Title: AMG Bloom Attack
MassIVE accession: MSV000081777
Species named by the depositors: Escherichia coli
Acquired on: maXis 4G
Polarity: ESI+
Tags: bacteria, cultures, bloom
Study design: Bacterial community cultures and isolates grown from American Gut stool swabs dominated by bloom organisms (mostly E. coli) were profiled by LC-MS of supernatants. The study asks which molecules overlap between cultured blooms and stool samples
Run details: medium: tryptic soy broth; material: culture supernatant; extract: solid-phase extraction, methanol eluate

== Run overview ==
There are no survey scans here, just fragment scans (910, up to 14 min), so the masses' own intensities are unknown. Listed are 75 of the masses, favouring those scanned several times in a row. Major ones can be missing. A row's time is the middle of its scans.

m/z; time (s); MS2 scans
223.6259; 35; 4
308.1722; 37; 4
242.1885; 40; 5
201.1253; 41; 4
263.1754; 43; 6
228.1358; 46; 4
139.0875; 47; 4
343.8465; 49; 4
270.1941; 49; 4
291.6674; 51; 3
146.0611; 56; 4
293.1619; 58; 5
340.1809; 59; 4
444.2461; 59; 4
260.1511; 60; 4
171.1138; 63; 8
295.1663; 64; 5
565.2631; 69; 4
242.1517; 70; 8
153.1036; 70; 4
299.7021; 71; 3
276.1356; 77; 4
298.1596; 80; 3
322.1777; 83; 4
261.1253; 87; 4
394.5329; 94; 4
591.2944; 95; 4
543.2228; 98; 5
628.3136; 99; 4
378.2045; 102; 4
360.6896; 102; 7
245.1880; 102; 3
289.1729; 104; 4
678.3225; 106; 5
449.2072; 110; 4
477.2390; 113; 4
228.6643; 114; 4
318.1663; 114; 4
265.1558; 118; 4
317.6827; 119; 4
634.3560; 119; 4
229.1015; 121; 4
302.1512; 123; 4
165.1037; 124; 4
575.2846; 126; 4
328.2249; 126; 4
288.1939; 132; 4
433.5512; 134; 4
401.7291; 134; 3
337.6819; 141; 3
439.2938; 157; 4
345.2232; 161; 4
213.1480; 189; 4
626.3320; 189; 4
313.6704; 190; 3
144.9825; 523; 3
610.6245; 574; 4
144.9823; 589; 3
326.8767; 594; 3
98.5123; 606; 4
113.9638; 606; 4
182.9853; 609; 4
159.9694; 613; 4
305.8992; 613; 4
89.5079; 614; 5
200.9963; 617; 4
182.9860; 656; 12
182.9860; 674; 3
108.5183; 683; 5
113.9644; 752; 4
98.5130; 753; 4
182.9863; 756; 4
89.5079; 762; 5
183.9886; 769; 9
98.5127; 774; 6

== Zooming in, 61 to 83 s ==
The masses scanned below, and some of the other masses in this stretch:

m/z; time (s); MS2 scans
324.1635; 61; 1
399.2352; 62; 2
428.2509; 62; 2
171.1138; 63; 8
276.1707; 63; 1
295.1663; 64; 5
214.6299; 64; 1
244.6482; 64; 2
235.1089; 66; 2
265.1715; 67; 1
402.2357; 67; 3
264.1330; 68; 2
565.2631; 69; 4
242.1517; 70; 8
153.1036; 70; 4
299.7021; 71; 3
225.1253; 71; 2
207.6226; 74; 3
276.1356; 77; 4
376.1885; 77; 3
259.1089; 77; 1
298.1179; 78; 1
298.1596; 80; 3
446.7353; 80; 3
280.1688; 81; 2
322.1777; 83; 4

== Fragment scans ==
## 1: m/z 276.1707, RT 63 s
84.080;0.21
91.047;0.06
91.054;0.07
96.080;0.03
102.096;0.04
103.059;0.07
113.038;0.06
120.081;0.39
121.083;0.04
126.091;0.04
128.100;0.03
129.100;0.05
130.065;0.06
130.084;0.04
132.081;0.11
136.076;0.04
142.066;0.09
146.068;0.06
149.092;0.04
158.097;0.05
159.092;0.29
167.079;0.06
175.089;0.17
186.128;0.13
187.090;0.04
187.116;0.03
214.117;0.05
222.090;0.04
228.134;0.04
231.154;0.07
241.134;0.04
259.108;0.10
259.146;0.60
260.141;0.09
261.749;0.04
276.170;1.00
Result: C15H22N3O2+; most likely C15H21N3O2 as [M+H]+. No structure assigned. (p = 0.78).
Peak assignments:
  m/z 84.080 C5H10N+
  m/z 91.054 C7H7+
  m/z 96.080 C6H10N+
  m/z 113.038 C9H5+
  m/z 120.081 C8H10N+
  m/z 126.091 C7H12NO+
  m/z 130.065 C9H8N+
  m/z 132.081 C9H10N+
  m/z 136.076 C8H10NO+
  m/z 142.066 C10H8N+
  m/z 158.097 C11H12N+
  m/z 159.092 C10H11N2+
  m/z 186.128 C13H16N+
  m/z 241.134 C15H17N2O+
  m/z 259.146 C15H19N2O2+
  m/z 260.141 C14H18N3O2+
  m/z 276.170 C15H22N3O2+ precursor

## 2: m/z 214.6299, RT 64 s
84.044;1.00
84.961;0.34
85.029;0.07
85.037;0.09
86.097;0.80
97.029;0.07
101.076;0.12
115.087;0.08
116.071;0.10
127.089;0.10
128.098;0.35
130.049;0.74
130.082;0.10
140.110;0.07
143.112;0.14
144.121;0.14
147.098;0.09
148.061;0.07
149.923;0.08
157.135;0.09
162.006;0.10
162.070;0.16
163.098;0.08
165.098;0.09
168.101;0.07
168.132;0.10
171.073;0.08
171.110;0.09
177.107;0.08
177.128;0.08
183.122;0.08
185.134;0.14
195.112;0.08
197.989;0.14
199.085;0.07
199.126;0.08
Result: No confident match or formula.

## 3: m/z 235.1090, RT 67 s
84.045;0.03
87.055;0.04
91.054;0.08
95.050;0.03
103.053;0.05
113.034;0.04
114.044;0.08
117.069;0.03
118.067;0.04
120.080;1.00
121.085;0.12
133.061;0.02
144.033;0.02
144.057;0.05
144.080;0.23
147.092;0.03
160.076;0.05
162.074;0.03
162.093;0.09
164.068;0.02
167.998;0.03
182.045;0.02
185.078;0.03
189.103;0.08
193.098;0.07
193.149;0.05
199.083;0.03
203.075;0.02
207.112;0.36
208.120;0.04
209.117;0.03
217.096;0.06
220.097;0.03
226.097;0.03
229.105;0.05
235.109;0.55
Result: [M+H]+ of C12H14N2O3; a weak lead is CYCLO(-PHE-SER), O=C1NC(Cc2ccccc2)C(=O)NC1CO or something close to it. (p = 0.63). Class: Carboxylic acids and derivatives.
Peak assignments:
  m/z 91.054 C7H7+
  m/z 103.053 C8H7+
  m/z 113.034 C4H5N2O2+
  m/z 120.080 C8H10N+
  m/z 144.080 C10H10N+
  m/z 160.076 C10H10NO+
  m/z 189.103 C11H13N2O+
  m/z 193.098 C10H13N2O2+
  m/z 207.112 C11H15N2O2+
  m/z 217.096 C12H13N2O2+
  m/z 235.109 C12H15N2O3+ precursor

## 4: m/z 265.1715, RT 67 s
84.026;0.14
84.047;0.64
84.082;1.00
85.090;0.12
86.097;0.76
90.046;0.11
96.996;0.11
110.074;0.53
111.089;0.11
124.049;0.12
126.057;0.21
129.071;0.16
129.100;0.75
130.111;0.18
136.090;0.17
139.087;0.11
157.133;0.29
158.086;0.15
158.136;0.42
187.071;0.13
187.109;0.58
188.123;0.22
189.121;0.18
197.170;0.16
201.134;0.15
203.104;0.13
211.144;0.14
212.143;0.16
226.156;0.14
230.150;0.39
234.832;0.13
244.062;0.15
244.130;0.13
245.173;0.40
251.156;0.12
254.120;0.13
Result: By mass alone: 86.097 C5H12N+, 84.082 C5H10N+. Commonly read as 86.097 (leucine or isoleucine immonium), 84.082 (lysine or pipecolate immonium), though other structures fit.

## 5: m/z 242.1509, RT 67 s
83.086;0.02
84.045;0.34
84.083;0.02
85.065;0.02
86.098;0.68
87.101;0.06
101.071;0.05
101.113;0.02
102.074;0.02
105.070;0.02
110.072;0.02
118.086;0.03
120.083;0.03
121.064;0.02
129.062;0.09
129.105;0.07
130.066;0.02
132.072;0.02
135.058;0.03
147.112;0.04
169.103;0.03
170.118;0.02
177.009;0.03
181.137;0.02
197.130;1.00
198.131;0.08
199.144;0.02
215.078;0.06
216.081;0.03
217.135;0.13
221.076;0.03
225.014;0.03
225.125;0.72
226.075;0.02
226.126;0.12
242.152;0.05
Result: The ion is C11H20N3O3+. (p = 0.98). Class: Carboxylic acids and derivatives. A better scan would help confirm this.
Peak assignments:
  m/z 84.045 C4H6NO+
  m/z 86.098 C5H12N+
  m/z 101.071 C4H9N2O+
  m/z 225.125 C11H17N2O3+
  m/z 242.152 C11H20N3O3+ precursor

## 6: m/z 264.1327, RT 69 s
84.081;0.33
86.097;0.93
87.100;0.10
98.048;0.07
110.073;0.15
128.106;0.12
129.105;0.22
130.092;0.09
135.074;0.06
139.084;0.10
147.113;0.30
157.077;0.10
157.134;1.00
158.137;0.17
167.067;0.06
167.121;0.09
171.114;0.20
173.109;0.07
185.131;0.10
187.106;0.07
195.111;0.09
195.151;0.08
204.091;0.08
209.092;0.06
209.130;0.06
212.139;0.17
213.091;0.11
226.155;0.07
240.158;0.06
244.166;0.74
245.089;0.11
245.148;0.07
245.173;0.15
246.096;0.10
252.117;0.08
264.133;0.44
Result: C11H19N3NaO3+; most likely C11H19N3O3 as [M+Na]+. No structure assigned. (p = 0.89). Class: Carboxylic acids and derivatives. This ion alone may not settle the call.
Peak assignments:
  m/z 84.081 C5H10N+
  m/z 86.097 C5H12N+
  m/z 128.106 C7H14NO+
  m/z 139.084 C5H12N2NaO+
  m/z 157.077 C10H9N2+
  m/z 157.134 C8H17N2O+
  m/z 167.067 C7H12NaO3+
  m/z 171.114 C8H15N2O2+
  m/z 209.092 C10H13N2O3+
  m/z 212.139 C10H18N3O2+
  m/z 264.133 C11H19N3NaO3+ precursor

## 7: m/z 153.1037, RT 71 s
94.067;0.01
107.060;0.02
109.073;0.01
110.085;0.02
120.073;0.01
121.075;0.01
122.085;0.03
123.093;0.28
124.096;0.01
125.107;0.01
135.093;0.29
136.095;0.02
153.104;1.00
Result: Precursor loses H2O to 135.093, CH2O to 123.093. By mass alone: 123.093 C7H11N2+.

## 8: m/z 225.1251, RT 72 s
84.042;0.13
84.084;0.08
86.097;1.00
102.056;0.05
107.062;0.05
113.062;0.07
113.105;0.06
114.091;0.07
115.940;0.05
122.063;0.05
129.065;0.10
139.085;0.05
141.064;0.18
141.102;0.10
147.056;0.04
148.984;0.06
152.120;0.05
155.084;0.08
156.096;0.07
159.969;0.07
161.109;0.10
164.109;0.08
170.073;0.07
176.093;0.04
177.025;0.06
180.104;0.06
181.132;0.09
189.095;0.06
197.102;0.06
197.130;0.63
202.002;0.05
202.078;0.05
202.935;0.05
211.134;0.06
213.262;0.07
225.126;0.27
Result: The ion is C11H17N2O3+. A better scan would help confirm this. (p = 0.97).
Peak assignments:
  m/z 86.097 C5H12N+
  m/z 102.056 C4H8NO2+
  m/z 114.091 C6H12NO+
  m/z 129.065 C5H9N2O2+
  m/z 139.085 C7H11N2O+
  m/z 141.102 C7H13N2O+
  m/z 147.056 C8H7N2O+
  m/z 181.132 C10H17N2O+

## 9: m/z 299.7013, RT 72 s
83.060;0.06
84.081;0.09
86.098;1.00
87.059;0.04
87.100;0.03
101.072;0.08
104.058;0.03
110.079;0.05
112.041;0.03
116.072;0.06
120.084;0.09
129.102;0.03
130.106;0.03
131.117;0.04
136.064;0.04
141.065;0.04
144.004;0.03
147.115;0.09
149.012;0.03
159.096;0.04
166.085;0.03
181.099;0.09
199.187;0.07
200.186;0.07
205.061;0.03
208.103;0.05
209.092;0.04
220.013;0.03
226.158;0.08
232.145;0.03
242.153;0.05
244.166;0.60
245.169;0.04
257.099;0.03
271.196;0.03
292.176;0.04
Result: By mass alone: 86.098 C5H12N+, 84.081 C5H10N+. Commonly read as 86.098 (leucine or isoleucine immonium), though other structures fit.

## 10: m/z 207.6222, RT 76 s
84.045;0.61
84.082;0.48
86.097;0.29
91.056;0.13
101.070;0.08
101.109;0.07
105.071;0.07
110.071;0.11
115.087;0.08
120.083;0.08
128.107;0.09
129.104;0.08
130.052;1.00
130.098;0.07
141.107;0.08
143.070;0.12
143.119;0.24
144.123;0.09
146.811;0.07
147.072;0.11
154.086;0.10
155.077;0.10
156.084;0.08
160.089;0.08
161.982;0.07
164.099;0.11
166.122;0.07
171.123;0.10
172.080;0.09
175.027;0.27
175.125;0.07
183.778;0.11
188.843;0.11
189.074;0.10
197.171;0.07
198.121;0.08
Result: Unknown.

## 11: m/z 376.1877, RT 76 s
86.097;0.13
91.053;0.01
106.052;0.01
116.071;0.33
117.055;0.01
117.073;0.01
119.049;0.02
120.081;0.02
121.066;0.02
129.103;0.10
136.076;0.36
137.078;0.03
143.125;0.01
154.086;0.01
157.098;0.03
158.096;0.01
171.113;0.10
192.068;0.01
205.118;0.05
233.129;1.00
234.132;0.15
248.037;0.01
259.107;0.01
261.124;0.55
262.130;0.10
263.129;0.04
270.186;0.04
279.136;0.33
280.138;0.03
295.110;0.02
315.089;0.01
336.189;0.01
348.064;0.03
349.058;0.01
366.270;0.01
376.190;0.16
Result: Likely Pro-Tyr-Pro, O=C(NC(Cc1ccc(O)cc1)C(=O)N1CCCC1C(=O)O)C1CCCN1 or a close isomer (C19H25N3O5, [M+H]+). (p = 0.73).
Peak assignments:
  m/z 86.097 C5H12N+
  m/z 116.071 C5H10NO2+
  m/z 129.103 C6H13N2O+
  m/z 136.076 C8H10NO+
  m/z 171.113 C8H15N2O2+
  m/z 205.118 C8H17N2O4+
  m/z 233.129 C13H17N2O2+
  m/z 261.124 C14H17N2O3+

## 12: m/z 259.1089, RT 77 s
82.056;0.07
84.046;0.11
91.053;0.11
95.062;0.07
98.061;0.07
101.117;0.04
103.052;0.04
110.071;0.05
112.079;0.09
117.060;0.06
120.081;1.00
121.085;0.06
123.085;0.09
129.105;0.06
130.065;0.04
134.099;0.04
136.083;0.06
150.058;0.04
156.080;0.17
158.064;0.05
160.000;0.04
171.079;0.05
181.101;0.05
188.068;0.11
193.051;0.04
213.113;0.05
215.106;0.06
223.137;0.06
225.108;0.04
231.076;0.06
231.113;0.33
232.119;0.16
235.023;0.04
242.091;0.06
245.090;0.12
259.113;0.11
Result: C14H15N2O3+; most likely C14H14N2O3 as [M+H]+. No structure assigned. A better scan would help confirm this. (p = 0.70).
Peak assignments:
  m/z 91.053 C7H7+
  m/z 95.062 C5H7N2+
  m/z 98.061 C5H8NO+
  m/z 120.081 C8H10N+
  m/z 130.065 C9H8N+
  m/z 156.080 C11H10N+
  m/z 171.079 C12H11O+
  m/z 231.076 C12H11N2O3+
  m/z 231.113 C13H15N2O2+
  m/z 245.090 C13H13N2O3+

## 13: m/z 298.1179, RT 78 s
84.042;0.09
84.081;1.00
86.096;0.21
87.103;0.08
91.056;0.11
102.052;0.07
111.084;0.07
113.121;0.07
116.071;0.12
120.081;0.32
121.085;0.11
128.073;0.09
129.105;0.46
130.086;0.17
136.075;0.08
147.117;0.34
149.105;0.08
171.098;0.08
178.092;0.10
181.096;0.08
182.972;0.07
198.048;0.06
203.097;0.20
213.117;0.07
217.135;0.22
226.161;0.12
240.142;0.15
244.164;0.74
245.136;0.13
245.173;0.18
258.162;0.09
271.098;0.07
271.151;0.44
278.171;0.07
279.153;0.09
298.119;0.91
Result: The ion is C14H17N3NaO3+. This ion alone may not settle the call.

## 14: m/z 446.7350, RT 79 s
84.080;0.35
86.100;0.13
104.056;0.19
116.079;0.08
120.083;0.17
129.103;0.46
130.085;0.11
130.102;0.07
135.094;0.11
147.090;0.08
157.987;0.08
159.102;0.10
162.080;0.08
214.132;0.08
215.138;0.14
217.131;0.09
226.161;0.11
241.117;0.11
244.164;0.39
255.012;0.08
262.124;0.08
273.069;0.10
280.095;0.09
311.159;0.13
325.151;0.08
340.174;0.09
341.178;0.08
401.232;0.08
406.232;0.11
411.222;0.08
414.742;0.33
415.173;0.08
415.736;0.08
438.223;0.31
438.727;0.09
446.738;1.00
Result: By mass alone: 129.103 C6H13N2O+, 84.080 C5H10N+. Commonly read as 84.080 (lysine or pipecolate immonium), though other structures fit.

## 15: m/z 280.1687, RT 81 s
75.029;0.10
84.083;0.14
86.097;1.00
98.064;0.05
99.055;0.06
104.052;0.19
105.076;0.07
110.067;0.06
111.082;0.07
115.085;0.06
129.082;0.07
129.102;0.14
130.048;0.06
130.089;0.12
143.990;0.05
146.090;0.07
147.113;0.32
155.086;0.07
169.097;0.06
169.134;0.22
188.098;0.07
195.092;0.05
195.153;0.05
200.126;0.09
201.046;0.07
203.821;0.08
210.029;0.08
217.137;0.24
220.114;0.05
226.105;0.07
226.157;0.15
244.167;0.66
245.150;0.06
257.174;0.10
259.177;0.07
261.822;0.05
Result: Formula candidates: C11H26N3O3S+, score 0.14. By mass alone: 115.085 C5H11N2O+, 86.097 C5H12N+. Commonly read as 86.097 (leucine or isoleucine immonium), though other structures fit.

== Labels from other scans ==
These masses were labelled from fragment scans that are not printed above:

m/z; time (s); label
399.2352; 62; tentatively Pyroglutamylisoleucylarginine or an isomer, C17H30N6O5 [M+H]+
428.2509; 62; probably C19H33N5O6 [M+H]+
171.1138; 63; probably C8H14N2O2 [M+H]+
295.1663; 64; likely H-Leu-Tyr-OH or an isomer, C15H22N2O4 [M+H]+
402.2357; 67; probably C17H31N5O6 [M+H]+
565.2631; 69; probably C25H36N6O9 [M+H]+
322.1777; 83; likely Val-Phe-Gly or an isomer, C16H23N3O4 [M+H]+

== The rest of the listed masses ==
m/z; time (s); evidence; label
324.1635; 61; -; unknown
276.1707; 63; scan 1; probably C15H21N3O2 [M+H]+
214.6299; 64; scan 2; unknown
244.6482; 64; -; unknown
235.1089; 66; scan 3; tentatively CYCLO(-PHE-SER) or an isomer, C12H14N2O3 [M+H]+
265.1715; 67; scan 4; unknown
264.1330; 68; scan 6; probably C11H19N3O3 [M+Na]+
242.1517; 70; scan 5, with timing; probably [M+H]+ of the molecule that gives 264.1330 (C11H19N3O3)
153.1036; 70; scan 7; unknown
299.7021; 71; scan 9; unknown
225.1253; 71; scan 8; probably C11H17N2O3+
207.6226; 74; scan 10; unknown
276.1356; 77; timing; probably [M+NH4]+ of the molecule that gives 259.1089 (C14H14N2O3)
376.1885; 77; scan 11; likely Pro-Tyr-Pro or an isomer, C19H25N3O5 [M+H]+
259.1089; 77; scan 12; probably C14H14N2O3 [M+H]+
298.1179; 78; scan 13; probably C14H17N3NaO3+
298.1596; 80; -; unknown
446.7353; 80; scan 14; unknown
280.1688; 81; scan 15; unknown

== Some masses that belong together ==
- At 68 s, 2 masses probably come from one molecule, C11H19N3O3: 264.1330 [M+Na]+ and 242.1517 [M+H]+.
- At 77 s, 2 masses probably come from one molecule, C14H14N2O3: 259.1089 [M+H]+ and 276.1356 [M+NH4]+.